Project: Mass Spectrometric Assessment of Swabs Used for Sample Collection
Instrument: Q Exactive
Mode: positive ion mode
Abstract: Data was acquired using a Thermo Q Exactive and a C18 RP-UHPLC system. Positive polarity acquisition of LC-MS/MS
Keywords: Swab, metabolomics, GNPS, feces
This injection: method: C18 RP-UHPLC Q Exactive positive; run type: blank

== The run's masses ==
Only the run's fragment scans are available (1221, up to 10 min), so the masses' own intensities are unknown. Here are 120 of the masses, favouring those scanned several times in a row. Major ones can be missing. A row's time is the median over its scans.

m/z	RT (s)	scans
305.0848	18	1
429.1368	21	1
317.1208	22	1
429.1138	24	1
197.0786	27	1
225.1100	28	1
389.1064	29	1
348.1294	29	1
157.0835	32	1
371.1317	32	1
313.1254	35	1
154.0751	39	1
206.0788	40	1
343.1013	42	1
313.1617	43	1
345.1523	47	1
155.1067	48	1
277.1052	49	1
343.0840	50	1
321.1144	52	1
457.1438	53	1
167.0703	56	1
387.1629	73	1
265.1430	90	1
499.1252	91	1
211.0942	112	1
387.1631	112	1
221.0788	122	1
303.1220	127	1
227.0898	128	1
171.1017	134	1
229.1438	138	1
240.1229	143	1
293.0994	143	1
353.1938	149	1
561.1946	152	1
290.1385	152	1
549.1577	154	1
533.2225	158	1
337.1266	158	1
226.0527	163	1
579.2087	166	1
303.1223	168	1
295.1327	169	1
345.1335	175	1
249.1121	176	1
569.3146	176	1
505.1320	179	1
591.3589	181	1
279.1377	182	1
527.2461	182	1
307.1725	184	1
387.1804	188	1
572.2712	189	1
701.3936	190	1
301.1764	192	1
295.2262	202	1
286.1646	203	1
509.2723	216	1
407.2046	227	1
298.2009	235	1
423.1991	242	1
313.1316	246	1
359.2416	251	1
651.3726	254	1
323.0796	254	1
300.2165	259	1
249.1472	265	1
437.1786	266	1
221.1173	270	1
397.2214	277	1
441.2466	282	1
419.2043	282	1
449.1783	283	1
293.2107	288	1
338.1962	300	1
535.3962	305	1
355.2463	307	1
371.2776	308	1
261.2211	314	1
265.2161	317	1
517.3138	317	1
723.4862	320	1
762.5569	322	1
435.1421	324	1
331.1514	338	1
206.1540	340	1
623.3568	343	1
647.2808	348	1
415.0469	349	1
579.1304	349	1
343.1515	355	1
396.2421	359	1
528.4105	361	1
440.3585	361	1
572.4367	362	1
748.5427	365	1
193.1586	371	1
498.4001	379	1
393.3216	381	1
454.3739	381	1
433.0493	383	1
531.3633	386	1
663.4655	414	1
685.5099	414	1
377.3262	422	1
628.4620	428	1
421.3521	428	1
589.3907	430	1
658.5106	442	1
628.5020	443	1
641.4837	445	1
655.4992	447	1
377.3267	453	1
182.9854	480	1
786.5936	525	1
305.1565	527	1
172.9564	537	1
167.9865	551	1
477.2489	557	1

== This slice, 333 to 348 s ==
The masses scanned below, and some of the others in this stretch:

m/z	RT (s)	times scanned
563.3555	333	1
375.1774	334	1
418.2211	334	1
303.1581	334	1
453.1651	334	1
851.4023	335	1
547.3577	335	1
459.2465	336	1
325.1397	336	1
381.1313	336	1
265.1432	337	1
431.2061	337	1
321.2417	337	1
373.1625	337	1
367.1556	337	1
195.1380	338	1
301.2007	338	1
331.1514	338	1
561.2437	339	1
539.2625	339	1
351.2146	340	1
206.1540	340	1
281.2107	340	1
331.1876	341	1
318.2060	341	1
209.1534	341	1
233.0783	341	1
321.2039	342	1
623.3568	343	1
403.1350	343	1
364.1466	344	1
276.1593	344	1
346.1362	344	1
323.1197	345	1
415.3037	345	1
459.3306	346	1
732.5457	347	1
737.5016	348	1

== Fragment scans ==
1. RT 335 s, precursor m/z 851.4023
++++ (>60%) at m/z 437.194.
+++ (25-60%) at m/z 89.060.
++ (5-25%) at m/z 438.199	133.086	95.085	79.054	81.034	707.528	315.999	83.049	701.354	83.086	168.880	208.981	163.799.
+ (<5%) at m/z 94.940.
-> [2M+Na]+ of C24H30O6; a weak lead is Eplerenone, COC(=O)C1CC2=CC(=O)CCC2(C)C23OC2CC2(C)C(CCC24CCC(=O)O4)C13 or something close to it. Another ion of the same compound would help confirm this. (p = 0.64).
Annotated peaks:
79.054 C6H7+
81.034 C5H5O+
83.049 C5H7O+
83.086 C6H11+
95.085 C7H11+
437.194 C24H30NaO6+

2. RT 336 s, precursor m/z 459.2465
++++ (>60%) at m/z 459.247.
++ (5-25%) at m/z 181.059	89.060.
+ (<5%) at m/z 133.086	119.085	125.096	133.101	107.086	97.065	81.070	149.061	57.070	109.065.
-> Fragments with one fitting formula: 133.101 C10H13+, 125.096 C8H13O+, 119.085 C9H11+, 109.065 C7H9O+, 107.086 C8H11+, 89.060 C4H9O2+, 81.070 C6H9+, 57.070 C4H9+. Often a marker: 89.060 (polyethylene glycol unit); isomers are possible.

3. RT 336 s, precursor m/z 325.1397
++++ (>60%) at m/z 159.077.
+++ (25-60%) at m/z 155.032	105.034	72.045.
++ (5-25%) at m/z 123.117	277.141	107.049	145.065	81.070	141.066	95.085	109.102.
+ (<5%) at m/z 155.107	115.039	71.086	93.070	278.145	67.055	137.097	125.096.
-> Best ion formula, uncertain: C15H21N2O6+. This spectrum alone may not be enough to confirm it. (p = 0.63).
Annotated peaks:
72.045 C3H6NO+
81.070 C6H9+
95.085 C7H11+
105.034 C7H5O+
107.049 C7H7O+
109.102 C8H13+
115.039 C5H7O3+
123.117 C9H15+
141.066 C6H9N2O2+
145.065 C10H9O+
155.107 C9H15O2+
159.077 C6H11N2O3+
Ranked candidates for C15H20N2O6 [M+H]+:
Quinoxalinedione + 2Methyl +, Cc1cc2[nH]c(=O)c(=O)n(CC(O)C(O)C(O)CO)c2cc1C, p=0.41
other, p=0.59

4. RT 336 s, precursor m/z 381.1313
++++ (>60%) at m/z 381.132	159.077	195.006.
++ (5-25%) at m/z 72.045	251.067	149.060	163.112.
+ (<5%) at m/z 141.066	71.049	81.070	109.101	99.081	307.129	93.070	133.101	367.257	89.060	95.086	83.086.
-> Best ion formula, uncertain: C20H22NaO6+. This scan alone may not settle the call.

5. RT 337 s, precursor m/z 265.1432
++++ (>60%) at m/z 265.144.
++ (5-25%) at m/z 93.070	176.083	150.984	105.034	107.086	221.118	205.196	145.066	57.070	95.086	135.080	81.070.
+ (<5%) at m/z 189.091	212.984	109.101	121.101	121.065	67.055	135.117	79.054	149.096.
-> Composition C15H21O4+; not identified further. (p = 0.99).
Annotated peaks:
57.070 C4H9+
67.055 C5H7+
79.054 C6H7+
81.070 C6H9+
93.070 C7H9+
95.086 C7H11+
105.034 C7H5O+
107.086 C8H11+
109.101 C8H13+
121.065 C8H9O+
121.101 C9H13+
135.080 C9H11O+
135.117 C10H15+
145.066 C10H9O+
149.096 C10H13O+
176.083 C11H12O2+•
189.091 C12H13O2+ (C3H8O2 lost)
221.118 C13H17O3+ (C2H4O lost)
265.144 C15H21O4+ precursor

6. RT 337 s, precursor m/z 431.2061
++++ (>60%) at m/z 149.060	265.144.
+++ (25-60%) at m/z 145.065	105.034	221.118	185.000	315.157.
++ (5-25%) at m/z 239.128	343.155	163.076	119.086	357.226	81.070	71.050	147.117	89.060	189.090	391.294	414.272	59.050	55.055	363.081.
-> Best ion formula, uncertain: C24H31O7+. This scan alone may not settle the call. (p = 0.75).
Annotated peaks:
55.055 C4H7+
59.050 C3H7O+
71.050 C4H7O+
81.070 C6H9+
105.034 C7H5O+
119.086 C9H11+
145.065 C10H9O+
147.117 C11H15+
149.060 C9H9O2+
163.076 C10H11O2+
221.118 C13H17O3+
239.128 C13H19O4+
265.144 C15H21O4+
343.155 C20H23O5+ (C4H8O2 lost)

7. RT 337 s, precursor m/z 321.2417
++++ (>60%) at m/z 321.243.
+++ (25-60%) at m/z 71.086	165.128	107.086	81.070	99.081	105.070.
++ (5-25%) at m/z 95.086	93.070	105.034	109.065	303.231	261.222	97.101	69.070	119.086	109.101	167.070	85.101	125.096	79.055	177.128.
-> Ion C20H33O3+, likely [M+H]+ of C20H32O3; structure open. (p = 0.85).
Annotated peaks:
69.070 C5H9+
71.086 C5H11+
79.055 C6H7+
81.070 C6H9+
85.101 C6H13+
93.070 C7H9+
95.086 C7H11+
97.101 C7H13+
99.081 C6H11O+
105.034 C7H5O+
105.070 C8H9+
107.086 C8H11+
109.065 C7H9O+
109.101 C8H13+
119.086 C9H11+
125.096 C8H13O+
165.128 C11H17O+
167.070 C9H11O3+
177.128 C12H17O+
261.222 C18H29O+ (C2H4O2 lost)
303.231 C20H31O2+ (H2O lost)
321.243 C20H33O3+ precursor

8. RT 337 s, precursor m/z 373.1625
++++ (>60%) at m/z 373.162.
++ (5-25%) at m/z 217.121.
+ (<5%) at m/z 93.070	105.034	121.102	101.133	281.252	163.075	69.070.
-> Best ion formula, uncertain: C19H26NaO6+. (p = 0.87).
Annotated peaks:
69.070 C5H9+
93.070 C7H9+
101.133 C7H17+
105.034 C7H5O+
121.102 C9H13+
163.075 C10H11O2+
217.121 C12H18NaO2+
373.162 C19H26NaO6+ precursor

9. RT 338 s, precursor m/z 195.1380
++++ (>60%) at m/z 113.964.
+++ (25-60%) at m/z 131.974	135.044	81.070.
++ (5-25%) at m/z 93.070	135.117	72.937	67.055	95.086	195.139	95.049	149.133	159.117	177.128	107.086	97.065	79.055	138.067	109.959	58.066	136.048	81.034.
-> Composition C12H19O2+; not identified further.

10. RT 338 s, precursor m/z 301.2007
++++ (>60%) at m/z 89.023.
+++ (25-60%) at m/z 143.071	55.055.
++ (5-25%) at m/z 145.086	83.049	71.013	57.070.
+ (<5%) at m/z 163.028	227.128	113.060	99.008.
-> Composition C16H29O5+; not identified further. (p = 0.95). Likely class: Fatty Acyls.
Annotated peaks:
55.055 C4H7+
57.070 C4H9+
71.013 C3H3O2+
83.049 C5H7O+
89.023 C3H5O3+
143.071 C7H11O3+
145.086 C7H13O3+
Ranked candidates for C16H28O5 [M+H]+:
C=C(C)COC(CC(=O)OCCCC)C(=O)OCCCC (in silico), p=0.07
C=CCCOC(CC(=O)OCCCC)C(=O)OCCCC (in silico), p=0.03
other, p=0.90

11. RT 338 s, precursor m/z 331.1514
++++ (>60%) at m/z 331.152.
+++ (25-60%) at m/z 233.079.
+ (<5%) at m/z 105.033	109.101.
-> Ion C17H24NaO5+, likely [M+Na]+ of C17H24O5; structure open. (p = 0.78).
Annotated peaks:
233.079 C11H14NaO4+ (C6H10O lost)
331.152 C17H24NaO5+ precursor

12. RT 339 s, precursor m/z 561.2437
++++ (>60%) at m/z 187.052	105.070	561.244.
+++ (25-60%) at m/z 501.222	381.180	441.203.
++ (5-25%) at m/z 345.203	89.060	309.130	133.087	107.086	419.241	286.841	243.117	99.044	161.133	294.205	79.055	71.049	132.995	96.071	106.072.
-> Losses from the precursor: C2H4O2 to 501.222, C6H12O6 to 381.180. Fragments with one fitting formula: 161.133 C12H17+, 133.087 C6H13O3+, 107.086 C8H11+, 105.070 C8H9+, 99.044 C5H7O2+, 89.060 C4H9O2+, 79.055 C6H7+, 71.049 C4H7O+.

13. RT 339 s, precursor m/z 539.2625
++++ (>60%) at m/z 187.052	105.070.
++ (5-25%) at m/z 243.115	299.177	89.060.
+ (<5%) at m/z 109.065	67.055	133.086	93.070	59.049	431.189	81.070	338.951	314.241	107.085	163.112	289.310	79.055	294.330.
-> Candidate ion formulas, none certain: C29H40NaO8+, score 0.10. Fragments with one fitting formula: 105.070 C8H9+, 89.060 C4H9O2+.

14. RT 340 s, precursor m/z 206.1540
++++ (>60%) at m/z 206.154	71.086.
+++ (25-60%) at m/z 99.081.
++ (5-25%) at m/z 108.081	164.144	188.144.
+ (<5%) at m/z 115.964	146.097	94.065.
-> Ion C13H20NO+, likely [M+H]+ of C13H19NO; structure open. (p = 0.89).
Annotated peaks:
71.086 C5H11+
99.081 C6H11O+
108.081 C7H10N+ (C6H10O lost)
146.097 C10H12N+ (C3H8O lost)
164.144 C11H18N+ (C2H2O lost)
188.144 C13H18N+ (H2O lost)
206.154 C13H20NO+ precursor

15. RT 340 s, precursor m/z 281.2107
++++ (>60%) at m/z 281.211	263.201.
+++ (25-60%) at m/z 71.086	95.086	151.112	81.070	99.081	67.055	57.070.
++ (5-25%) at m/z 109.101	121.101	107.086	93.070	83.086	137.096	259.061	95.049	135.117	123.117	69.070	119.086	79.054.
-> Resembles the [M+H]+ spectrum of FA 18:3;O (m/z 295.2268); the precursor differs by -CH2. Ion C17H29O3+, neutral C17H28O3. Probably one CH2 fewer (demethylated form or lower homolog); the site is not known. The link is tentative.
Annotated peaks:
57.070 C4H9+
67.055 C5H7+
69.070 C5H9+
71.086 C5H11+
79.054 C6H7+
81.070 C6H9+
83.086 C6H11+
93.070 C7H9+
95.049 C6H7O+
95.086 C7H11+
99.081 C6H11O+
107.086 C8H11+
109.101 C8H13+
119.086 C9H11+
121.101 C9H13+
123.117 C9H15+
135.117 C10H15+
137.096 C9H13O+
151.112 C10H15O+
263.201 C17H27O2+ (H2O lost)
281.211 C17H29O3+ precursor

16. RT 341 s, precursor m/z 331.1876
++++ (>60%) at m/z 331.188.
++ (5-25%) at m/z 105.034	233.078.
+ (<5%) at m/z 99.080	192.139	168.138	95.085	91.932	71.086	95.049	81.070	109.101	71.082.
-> Ion C18H28NaO4+, likely [M+Na]+ of C18H28O4; structure open. This scan alone may not settle the call. (p = 0.85).
Annotated peaks:
71.086 C5H11+
81.070 C6H9+
95.049 C6H7O+
95.085 C7H11+
99.080 C6H11O+
105.034 C7H5O+
109.101 C8H13+
233.078 C11H14NaO4+ (C7H14 lost)
331.188 C18H28NaO4+ precursor

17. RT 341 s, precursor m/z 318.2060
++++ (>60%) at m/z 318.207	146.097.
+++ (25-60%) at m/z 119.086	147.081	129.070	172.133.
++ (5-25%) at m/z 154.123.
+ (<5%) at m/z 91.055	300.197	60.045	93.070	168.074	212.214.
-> Composition C19H28NO3+; not identified further. (p = 0.99).
Annotated peaks:
91.055 C7H7+
119.086 C9H11+
129.070 C10H9+
146.097 C10H12N+
147.081 C10H11O+
154.123 C9H16NO+
172.133 C9H18NO2+
300.197 C19H26NO2+ (H2O lost)
318.207 C19H28NO3+ precursor

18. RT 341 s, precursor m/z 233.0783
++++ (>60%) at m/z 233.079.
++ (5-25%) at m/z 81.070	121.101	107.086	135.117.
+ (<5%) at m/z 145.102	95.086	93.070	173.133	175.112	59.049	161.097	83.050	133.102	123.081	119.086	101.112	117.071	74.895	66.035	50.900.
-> Best ion formula, uncertain: C11H14NaO4+. (p = 0.81).
Annotated peaks:
59.049 C3H7O+
81.070 C6H9+
83.050 C5H7O+
93.070 C7H9+
95.086 C7H11+
107.086 C8H11+
117.071 C9H9+
119.086 C9H11+
121.101 C9H13+
123.081 C8H11O+
233.079 C11H14NaO4+ precursor

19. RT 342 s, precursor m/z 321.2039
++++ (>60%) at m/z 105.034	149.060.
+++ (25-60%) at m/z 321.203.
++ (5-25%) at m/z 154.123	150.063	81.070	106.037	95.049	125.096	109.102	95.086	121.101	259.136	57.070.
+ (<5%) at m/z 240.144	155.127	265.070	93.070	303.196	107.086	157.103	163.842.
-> Best ion formula, uncertain: C17H30NaO4+. Another ion of the same compound would help confirm this. (p = 0.77).
Annotated peaks:
57.070 C4H9+
81.070 C6H9+
95.049 C6H7O+
95.086 C7H11+
105.034 C7H5O+
109.102 C8H13+
121.101 C9H13+
125.096 C8H13O+
149.060 C9H9O2+
321.203 C17H30NaO4+ precursor

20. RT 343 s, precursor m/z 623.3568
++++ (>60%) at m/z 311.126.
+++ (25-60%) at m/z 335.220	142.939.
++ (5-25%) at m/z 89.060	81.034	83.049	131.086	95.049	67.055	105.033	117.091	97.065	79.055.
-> Candidate ion formulas, none certain: C35H52NaO8+, score 0.19. Fragments with one fitting formula: 131.086 C10H11+, 117.091 C6H13O2+, 97.065 C6H9O+, 89.060 C4H9O2+, 83.049 C5H7O+, 81.034 C5H5O+, 79.055 C6H7+, 67.055 C5H7+.

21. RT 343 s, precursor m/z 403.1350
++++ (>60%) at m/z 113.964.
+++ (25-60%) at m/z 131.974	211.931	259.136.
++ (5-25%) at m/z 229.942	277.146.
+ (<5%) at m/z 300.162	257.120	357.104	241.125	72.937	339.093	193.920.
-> Reads as iron adduct ion (FeC16H31N2O4S+). (p = 0.83)

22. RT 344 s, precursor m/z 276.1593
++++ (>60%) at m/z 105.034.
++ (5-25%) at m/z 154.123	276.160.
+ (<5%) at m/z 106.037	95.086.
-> Ion C16H22NO3+, likely [M+H]+ of C16H21NO3; structure open. (p = 0.77).
Annotated peaks:
105.034 C7H5O+
154.123 C9H16NO+
276.160 C16H22NO3+ precursor

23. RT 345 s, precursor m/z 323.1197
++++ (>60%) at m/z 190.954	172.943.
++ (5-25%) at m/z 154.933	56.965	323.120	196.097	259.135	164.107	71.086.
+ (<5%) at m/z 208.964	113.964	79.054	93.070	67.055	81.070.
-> Fragments with one fitting formula: 164.107 C10H14NO+, 71.086 C5H11+.

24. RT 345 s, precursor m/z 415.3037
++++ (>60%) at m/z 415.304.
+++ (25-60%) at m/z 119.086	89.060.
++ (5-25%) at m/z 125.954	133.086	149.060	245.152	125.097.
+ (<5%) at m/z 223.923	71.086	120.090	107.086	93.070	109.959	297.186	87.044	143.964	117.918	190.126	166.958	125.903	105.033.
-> Fragments with one fitting formula: 125.097 C8H13O+, 119.086 C9H11+, 89.060 C4H9O2+. Often a marker: 89.060 (polyethylene glycol unit); isomers are possible.

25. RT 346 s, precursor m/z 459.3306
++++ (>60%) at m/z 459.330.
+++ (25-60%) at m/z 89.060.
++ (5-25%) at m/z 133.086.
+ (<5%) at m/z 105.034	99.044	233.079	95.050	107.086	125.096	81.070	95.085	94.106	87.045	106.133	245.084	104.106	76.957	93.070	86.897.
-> Fragments with one fitting formula: 133.086 C6H13O3+, 125.096 C8H13O+, 107.086 C8H11+, 95.085 C7H11+, 93.070 C7H9+, 89.060 C4H9O2+, 87.045 C4H7O2+, 81.070 C6H9+. Often a marker: 133.086 (polyethylene glycol unit), 89.060 (polyethylene glycol unit); isomers are possible.

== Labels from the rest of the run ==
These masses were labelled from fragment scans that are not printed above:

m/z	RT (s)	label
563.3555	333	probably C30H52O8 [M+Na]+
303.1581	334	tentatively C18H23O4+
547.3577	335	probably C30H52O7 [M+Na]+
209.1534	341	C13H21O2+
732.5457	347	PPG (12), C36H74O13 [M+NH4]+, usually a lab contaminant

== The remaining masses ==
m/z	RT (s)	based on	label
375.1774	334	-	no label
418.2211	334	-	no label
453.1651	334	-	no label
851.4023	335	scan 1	tentatively Eplerenone or an isomer, C24H30O6 [2M+Na]+
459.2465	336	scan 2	no label
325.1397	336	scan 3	tentatively C15H21N2O6+
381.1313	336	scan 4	tentatively C20H22NaO6+
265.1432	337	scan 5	C15H21O4+
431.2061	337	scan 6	tentatively C24H31O7+
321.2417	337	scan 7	probably C20H32O3 [M+H]+
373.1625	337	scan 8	tentatively C19H26NaO6+
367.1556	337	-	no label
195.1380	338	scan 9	probably C12H19O2+
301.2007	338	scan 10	C16H29O5+
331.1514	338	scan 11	probably C17H24O5 [M+Na]+
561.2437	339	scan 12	no label
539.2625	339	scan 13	no label
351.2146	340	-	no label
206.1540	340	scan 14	probably C13H19NO [M+H]+
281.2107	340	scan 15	probably C17H28O3 [M+H]+
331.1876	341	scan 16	probably C18H28O4 [M+Na]+
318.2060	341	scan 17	C19H28NO3+
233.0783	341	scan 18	tentatively C11H14NaO4+
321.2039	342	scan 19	tentatively C17H30NaO4+
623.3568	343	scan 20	no label
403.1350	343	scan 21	probably an iron adduct ion
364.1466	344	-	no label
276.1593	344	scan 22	probably C16H21NO3 [M+H]+
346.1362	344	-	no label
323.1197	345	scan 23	no label
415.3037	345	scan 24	no label
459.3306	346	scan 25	no label
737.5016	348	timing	probably [M+Na]+ of the molecule that gives 732.5457 (PPG (12)), usually a lab contaminant

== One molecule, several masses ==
- At 347 s, 2 masses probably come from one molecule, PPG (12) (C36H74O13), usually a lab contaminant: 732.5457 [M+NH4]+ and 737.5016 [M+Na]+.